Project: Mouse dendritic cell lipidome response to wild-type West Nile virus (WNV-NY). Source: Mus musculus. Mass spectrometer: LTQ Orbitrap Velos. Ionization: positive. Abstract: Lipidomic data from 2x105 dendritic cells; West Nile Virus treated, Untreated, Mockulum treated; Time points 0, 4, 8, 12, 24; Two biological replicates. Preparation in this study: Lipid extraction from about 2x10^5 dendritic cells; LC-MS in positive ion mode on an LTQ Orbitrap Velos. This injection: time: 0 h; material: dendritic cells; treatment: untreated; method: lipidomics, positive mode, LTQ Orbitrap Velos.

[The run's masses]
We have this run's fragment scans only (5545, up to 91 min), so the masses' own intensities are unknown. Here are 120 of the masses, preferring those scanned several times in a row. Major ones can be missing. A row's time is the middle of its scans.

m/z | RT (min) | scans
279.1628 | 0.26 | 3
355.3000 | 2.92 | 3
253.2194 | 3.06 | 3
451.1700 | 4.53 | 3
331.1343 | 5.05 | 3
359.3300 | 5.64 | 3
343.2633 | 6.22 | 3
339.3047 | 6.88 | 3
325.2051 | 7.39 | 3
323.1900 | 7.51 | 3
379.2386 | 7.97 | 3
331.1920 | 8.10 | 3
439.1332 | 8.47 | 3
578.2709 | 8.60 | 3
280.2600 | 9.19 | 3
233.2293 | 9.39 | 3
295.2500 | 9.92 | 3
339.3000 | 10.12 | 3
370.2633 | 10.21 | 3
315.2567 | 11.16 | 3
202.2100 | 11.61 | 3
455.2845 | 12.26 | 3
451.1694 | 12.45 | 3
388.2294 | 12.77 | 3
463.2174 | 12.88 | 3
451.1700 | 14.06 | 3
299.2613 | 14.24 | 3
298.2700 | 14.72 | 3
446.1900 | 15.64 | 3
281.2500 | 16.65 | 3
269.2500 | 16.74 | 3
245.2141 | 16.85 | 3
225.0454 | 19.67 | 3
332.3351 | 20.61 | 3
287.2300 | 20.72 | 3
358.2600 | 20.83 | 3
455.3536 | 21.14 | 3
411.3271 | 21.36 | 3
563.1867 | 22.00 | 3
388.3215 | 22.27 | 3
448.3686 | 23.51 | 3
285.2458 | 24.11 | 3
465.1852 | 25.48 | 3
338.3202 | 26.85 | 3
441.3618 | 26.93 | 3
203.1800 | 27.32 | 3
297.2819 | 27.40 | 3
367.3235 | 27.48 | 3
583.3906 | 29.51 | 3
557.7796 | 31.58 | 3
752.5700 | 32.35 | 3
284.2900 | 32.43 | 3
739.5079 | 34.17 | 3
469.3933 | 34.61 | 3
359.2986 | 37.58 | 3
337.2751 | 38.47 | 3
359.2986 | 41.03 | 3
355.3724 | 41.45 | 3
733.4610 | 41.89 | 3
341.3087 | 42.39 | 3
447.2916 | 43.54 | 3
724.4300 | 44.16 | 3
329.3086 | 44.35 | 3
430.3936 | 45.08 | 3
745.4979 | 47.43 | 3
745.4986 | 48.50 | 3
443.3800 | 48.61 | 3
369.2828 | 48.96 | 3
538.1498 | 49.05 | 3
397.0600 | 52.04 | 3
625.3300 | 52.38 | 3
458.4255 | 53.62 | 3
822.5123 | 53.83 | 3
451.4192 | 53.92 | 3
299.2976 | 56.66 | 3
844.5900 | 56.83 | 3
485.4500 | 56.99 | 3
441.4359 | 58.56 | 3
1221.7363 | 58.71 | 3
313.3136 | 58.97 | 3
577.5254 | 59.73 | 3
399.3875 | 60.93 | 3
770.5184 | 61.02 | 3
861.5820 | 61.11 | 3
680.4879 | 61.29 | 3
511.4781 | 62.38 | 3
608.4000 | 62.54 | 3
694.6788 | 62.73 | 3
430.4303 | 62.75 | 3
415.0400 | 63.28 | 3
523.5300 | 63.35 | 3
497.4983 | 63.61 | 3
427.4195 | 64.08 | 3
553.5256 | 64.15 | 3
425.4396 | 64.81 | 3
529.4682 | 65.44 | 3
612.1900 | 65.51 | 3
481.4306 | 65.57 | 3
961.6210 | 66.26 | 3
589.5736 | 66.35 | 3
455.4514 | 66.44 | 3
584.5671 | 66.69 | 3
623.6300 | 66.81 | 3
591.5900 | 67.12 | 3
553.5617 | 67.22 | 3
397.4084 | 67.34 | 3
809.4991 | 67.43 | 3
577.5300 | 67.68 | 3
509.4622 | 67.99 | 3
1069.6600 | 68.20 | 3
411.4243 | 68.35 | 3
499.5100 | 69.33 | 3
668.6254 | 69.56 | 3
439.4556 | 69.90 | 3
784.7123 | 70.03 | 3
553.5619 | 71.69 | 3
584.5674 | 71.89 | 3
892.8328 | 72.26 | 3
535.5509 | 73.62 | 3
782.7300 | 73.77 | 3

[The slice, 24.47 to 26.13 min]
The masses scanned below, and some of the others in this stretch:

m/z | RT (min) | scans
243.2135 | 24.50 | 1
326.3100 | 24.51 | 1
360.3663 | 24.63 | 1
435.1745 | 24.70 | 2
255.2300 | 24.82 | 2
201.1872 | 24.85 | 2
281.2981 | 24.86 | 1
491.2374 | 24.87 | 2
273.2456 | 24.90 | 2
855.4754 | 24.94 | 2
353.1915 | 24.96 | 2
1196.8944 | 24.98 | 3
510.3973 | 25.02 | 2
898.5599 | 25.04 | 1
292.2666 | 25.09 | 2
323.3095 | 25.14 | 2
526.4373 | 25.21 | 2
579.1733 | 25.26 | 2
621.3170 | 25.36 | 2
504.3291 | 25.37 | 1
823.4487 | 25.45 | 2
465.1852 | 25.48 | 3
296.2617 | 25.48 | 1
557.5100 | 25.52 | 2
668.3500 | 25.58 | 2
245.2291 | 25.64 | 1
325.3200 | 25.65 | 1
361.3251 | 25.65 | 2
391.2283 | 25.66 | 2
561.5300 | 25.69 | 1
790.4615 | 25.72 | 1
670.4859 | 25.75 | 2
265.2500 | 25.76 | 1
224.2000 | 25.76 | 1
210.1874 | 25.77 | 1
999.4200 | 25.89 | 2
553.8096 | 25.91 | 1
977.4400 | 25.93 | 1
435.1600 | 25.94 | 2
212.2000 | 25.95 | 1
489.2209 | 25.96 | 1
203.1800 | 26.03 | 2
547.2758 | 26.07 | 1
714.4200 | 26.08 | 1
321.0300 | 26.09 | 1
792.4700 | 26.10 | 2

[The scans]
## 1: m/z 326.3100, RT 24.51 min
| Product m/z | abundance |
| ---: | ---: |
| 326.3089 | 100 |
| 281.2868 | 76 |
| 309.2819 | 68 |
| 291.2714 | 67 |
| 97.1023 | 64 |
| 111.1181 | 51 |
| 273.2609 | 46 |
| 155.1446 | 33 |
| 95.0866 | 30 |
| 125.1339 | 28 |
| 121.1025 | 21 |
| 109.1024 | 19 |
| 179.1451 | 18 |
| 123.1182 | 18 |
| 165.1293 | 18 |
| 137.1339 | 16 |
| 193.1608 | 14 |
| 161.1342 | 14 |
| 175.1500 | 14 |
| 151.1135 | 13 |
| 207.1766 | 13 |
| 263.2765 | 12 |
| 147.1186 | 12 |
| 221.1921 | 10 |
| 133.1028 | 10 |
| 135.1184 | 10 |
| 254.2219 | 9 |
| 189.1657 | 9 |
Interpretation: Ion C20H40NO2+, likely [M+NH4]+ of C20H36O2; structure open. Confidence 0.76.

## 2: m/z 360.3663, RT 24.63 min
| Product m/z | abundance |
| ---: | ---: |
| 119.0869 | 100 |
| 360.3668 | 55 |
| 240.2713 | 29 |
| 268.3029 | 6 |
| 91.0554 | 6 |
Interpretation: Tentatively (4-ethylphenyl)methyl-dimethyl-tetradecylazanium, CCCCCCCCCCCCCC[N+](C)(C)Cc1ccc(CC)cc1 or a related isomer (C25H46N, [M]+). Confidence 0.52. Class: Benzene and substituted derivatives.
Structure candidates for C25H46N [M]+, most likely first:
- (4-ethylphenyl)methyl-dimethyl-tetradecylazanium, CCCCCCCCCCCCCC[N+](C)(C)Cc1ccc(CC)cc1: 0.44
- none of these: 0.56

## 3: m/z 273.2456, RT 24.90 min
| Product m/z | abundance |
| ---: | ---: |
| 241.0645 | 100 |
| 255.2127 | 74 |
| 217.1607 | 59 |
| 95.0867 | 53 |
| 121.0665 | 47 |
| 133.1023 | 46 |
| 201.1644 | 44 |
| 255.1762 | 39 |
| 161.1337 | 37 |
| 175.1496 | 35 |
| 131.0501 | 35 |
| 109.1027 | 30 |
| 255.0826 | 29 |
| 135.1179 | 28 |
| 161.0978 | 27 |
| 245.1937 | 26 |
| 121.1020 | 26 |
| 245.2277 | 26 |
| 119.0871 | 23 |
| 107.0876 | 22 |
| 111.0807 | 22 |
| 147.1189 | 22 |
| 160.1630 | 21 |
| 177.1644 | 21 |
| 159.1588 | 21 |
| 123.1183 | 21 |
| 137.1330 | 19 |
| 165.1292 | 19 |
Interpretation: Tentative composition C16H33O3+. Another ion of the same compound would help confirm this.

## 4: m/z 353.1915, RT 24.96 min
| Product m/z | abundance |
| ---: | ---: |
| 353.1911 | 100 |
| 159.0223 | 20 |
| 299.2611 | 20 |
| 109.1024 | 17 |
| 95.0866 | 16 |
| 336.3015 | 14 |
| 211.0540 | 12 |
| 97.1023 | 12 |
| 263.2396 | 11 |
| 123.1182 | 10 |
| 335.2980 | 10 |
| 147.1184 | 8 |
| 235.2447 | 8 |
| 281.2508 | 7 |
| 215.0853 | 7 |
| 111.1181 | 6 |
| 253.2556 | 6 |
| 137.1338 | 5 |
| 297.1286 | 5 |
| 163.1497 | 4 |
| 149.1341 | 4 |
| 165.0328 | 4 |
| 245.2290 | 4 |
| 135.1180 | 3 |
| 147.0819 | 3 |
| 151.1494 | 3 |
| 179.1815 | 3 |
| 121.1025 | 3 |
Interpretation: Tentative composition C19H30O4P+. Confidence 0.52.
Structure candidates for C19H29O4P [M+H]+, most likely first:
- CC(C)(C)c1ccc(OP2OCC3(COC3)CO2)c(C(C)(C)C)c1 (in silico): 0.17
- none of these: 0.83

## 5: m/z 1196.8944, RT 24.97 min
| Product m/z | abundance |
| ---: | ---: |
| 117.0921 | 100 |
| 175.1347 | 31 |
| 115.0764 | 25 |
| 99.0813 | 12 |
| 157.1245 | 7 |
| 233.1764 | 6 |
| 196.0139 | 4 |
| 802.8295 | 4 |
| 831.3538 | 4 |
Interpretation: Ion C60H126NO21+, likely [M+NH4]+ of C60H122O21; structure open. Confidence 0.78.
Structure candidates for C60H122O21 [M+NH4]+, most likely first:
- CC(O)COC(C)COC(C)COC(C)COC(C)COC(C)COC(C)COC(C)COC(C)COC(C)COC(C)COC(C)COC(C)COC(C)COC(C)COC(C)COC(C)COC(C)COC(C)COC(C)CO: 0.48
- none of these: 0.52

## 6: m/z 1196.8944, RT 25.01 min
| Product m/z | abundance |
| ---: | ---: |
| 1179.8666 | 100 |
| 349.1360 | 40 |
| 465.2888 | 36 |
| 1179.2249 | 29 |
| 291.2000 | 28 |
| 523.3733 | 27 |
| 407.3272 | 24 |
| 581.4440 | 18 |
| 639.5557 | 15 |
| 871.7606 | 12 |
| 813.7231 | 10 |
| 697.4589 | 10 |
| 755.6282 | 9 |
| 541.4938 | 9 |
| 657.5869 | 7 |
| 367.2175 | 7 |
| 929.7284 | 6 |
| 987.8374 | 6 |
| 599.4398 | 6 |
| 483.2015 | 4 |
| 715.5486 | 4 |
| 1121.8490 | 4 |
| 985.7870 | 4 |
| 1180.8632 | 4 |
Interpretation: Tentative composition C60H126NO21+. A better scan would help confirm this. Confidence 0.79.

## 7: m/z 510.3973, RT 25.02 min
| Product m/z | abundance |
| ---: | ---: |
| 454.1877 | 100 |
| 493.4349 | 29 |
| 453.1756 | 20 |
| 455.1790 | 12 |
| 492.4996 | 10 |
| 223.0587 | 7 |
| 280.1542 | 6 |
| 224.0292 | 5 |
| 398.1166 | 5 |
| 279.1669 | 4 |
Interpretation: The ion is C26H57NO6P+. A better scan would help confirm this.

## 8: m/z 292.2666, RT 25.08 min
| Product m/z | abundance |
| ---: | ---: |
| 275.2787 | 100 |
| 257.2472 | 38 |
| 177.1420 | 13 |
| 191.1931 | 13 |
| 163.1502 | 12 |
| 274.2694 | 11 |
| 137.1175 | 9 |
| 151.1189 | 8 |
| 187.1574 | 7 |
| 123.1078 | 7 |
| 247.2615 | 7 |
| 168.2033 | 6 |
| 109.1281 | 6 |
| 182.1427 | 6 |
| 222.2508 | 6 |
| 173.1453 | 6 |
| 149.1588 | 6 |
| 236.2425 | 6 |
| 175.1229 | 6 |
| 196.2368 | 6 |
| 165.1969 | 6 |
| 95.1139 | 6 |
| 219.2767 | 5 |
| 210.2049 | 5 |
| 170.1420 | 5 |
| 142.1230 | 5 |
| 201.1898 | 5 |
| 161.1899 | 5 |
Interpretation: Tentative composition C19H34NO+. A better scan would help confirm this. Much of the strong signal is not assigned to this ion.

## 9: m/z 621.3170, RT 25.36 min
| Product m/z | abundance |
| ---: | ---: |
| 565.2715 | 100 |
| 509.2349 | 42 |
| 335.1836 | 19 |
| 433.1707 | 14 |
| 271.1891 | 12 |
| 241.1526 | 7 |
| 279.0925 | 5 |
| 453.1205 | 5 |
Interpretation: The ion is C33H51O7P2+. A better scan would help confirm this.

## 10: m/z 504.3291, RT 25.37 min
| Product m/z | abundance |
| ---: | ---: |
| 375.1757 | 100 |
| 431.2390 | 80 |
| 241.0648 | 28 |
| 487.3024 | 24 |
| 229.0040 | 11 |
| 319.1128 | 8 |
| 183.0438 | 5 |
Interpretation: Tentative composition C29H47NO4P+. Confidence 0.59.
Structure candidates for C29H43O4P [M+NH4]+, most likely first:
- CC(C)(C)c1cc2c(c(C(C)(C)C)c1)OP(=O)(O)Oc1c(cc(C(C)(C)C)cc1C(C)(C)C)C2: 0.47
- none of these: 0.53

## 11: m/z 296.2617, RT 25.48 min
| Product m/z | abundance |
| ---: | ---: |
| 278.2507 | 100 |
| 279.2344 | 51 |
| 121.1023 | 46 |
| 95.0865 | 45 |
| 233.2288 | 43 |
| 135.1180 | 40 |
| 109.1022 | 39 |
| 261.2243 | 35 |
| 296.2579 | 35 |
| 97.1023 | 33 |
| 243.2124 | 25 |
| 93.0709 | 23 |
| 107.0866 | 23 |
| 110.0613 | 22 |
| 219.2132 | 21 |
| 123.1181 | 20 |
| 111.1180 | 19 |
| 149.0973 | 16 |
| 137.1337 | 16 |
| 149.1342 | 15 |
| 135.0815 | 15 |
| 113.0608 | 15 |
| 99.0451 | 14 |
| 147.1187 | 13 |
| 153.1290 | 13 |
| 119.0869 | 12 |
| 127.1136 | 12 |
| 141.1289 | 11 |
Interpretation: Tentative composition C18H34NO2+. Confidence 0.81.

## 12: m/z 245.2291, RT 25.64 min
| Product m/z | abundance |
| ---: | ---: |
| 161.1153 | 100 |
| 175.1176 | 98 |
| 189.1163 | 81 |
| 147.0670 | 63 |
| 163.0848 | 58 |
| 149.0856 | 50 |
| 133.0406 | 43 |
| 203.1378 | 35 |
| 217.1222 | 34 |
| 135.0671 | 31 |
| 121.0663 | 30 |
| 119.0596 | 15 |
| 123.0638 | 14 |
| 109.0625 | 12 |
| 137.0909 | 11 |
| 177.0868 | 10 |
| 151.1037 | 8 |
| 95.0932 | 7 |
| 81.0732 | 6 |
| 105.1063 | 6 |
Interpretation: The ion is C18H29+. A better scan would help confirm this. Much of the strong signal is not assigned to this ion.

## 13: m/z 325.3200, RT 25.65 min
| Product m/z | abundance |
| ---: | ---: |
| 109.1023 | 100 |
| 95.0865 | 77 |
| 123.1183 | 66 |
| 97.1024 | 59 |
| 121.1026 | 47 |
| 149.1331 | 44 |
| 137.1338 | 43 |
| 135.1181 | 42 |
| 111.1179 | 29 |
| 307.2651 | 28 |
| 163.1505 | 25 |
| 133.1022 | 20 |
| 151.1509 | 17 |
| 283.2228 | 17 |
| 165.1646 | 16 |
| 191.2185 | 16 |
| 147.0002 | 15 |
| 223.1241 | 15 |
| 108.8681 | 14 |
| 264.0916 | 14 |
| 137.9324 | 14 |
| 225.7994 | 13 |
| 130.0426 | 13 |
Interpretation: Tentative composition C20H41N2O+. A better scan would help confirm this. Confidence 0.51.

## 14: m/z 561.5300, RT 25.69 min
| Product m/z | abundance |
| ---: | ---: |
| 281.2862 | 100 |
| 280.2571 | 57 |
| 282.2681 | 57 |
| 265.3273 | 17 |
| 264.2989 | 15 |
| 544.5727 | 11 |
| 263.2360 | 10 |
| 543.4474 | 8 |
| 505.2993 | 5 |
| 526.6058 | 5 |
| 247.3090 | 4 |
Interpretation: Tentative composition C36H67N2O2+. The selected precursor is its M+2 isotope peak. Confidence 0.58.

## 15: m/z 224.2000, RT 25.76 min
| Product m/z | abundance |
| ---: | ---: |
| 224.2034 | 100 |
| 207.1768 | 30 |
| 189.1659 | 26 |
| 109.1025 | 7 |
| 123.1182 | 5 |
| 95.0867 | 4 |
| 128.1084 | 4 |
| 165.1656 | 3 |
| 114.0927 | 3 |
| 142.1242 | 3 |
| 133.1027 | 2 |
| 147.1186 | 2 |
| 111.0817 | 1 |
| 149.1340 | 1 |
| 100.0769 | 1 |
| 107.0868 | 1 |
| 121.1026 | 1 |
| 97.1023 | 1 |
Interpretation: Tentatively the lipid FA 14:2 amide (C14H25NO, [M+H]+). Confidence 0.75.

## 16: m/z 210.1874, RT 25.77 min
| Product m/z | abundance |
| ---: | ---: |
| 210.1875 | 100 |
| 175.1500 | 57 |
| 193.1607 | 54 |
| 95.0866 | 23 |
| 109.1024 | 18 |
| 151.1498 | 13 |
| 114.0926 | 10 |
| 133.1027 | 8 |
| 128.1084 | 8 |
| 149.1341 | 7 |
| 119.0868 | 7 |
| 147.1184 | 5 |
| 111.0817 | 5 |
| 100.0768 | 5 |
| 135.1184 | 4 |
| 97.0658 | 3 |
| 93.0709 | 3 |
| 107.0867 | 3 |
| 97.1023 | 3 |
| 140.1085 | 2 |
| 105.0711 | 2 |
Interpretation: Tentatively the lipid FA 13:2 amide (C13H23NO, [M+H]+). Confidence 0.68.

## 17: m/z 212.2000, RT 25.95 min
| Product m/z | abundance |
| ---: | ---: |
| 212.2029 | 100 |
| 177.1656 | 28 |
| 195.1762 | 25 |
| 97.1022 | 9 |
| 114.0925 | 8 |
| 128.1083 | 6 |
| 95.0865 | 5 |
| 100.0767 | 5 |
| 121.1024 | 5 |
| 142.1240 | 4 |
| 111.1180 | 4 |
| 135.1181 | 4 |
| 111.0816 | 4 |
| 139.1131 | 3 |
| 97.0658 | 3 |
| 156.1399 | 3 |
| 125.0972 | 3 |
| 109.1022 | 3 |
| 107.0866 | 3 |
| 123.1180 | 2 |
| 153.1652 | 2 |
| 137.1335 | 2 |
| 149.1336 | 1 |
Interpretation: Ion C13H26NO+, likely [M+H]+ of C13H25NO; structure open. Confidence 0.86.

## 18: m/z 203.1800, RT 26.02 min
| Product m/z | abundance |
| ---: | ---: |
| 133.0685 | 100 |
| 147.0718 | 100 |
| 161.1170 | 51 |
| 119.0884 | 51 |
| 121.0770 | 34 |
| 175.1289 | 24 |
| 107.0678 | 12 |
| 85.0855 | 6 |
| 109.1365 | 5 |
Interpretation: Tentative composition C15H23+. A better scan would help confirm this. Much of the strong signal is not assigned to this ion.

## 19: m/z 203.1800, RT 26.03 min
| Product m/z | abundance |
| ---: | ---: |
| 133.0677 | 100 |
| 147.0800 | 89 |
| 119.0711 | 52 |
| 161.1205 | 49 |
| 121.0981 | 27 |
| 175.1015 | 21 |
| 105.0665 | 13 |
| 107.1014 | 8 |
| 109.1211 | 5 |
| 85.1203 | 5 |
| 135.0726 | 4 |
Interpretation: Tentative composition C15H23+. A better scan would help confirm this. Much of the strong signal is not assigned to this ion.

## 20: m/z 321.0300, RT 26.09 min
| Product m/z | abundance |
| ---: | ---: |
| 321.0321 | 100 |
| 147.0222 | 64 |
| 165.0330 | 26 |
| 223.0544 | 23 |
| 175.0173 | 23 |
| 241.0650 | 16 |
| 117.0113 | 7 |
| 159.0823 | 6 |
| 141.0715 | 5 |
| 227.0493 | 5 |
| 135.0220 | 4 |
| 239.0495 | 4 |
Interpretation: Reads as metal adduct ion. Confidence 0.52.

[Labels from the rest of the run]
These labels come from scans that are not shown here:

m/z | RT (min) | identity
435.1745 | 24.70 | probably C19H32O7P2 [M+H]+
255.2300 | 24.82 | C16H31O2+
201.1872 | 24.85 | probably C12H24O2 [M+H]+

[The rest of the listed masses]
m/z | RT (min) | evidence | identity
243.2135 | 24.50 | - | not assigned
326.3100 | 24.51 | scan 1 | probably C20H36O2 [M+NH4]+
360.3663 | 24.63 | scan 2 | tentatively (4-ethylphenyl)methyl-dimethyl-tetradecylazanium or an isomer, C25H46N [M]+, usually a lab contaminant
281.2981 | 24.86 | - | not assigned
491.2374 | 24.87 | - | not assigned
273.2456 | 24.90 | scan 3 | tentatively C16H33O3+
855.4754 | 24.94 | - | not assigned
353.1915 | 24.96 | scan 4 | tentatively C19H30O4P+
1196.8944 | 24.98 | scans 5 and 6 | probably C60H122O21 [M+NH4]+
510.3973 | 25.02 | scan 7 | probably C26H57NO6P+
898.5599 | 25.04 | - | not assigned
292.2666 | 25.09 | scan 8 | tentatively C19H34NO+ (the spectrum may be mixed)
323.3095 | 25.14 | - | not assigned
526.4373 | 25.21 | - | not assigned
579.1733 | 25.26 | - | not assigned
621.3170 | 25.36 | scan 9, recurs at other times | probably C33H51O7P2+ (perhaps background, or a peak's tail)
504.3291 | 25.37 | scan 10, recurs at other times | tentatively C29H47NO4P+ (perhaps background, or a peak's tail)
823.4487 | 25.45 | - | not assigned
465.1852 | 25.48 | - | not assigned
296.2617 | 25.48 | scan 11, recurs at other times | tentatively C18H34NO2+ (perhaps background, or a peak's tail)
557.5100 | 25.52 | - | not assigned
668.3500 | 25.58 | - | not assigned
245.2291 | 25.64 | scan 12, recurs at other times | probably C18H29+ (the spectrum may be mixed) (perhaps background, or a peak's tail)
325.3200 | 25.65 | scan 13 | tentatively C20H41N2O+
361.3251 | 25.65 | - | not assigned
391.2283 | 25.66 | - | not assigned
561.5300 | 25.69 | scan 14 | perhaps an isotope peak of C36H67N2O2+
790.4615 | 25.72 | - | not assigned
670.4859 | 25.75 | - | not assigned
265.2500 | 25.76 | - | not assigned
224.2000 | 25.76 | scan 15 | tentatively FA 14:2 amide, C14H25NO [M+H]+
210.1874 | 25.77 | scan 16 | tentatively FA 13:2 amide, C13H23NO [M+H]+
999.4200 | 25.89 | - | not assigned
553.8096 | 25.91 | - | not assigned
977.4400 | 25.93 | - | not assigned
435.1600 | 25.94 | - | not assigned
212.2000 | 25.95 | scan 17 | probably C13H25NO [M+H]+
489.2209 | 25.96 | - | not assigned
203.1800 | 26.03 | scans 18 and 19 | tentatively C15H23+ (the spectrum may be mixed)
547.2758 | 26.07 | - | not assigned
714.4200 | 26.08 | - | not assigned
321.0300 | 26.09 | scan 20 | probably a metal adduct ion
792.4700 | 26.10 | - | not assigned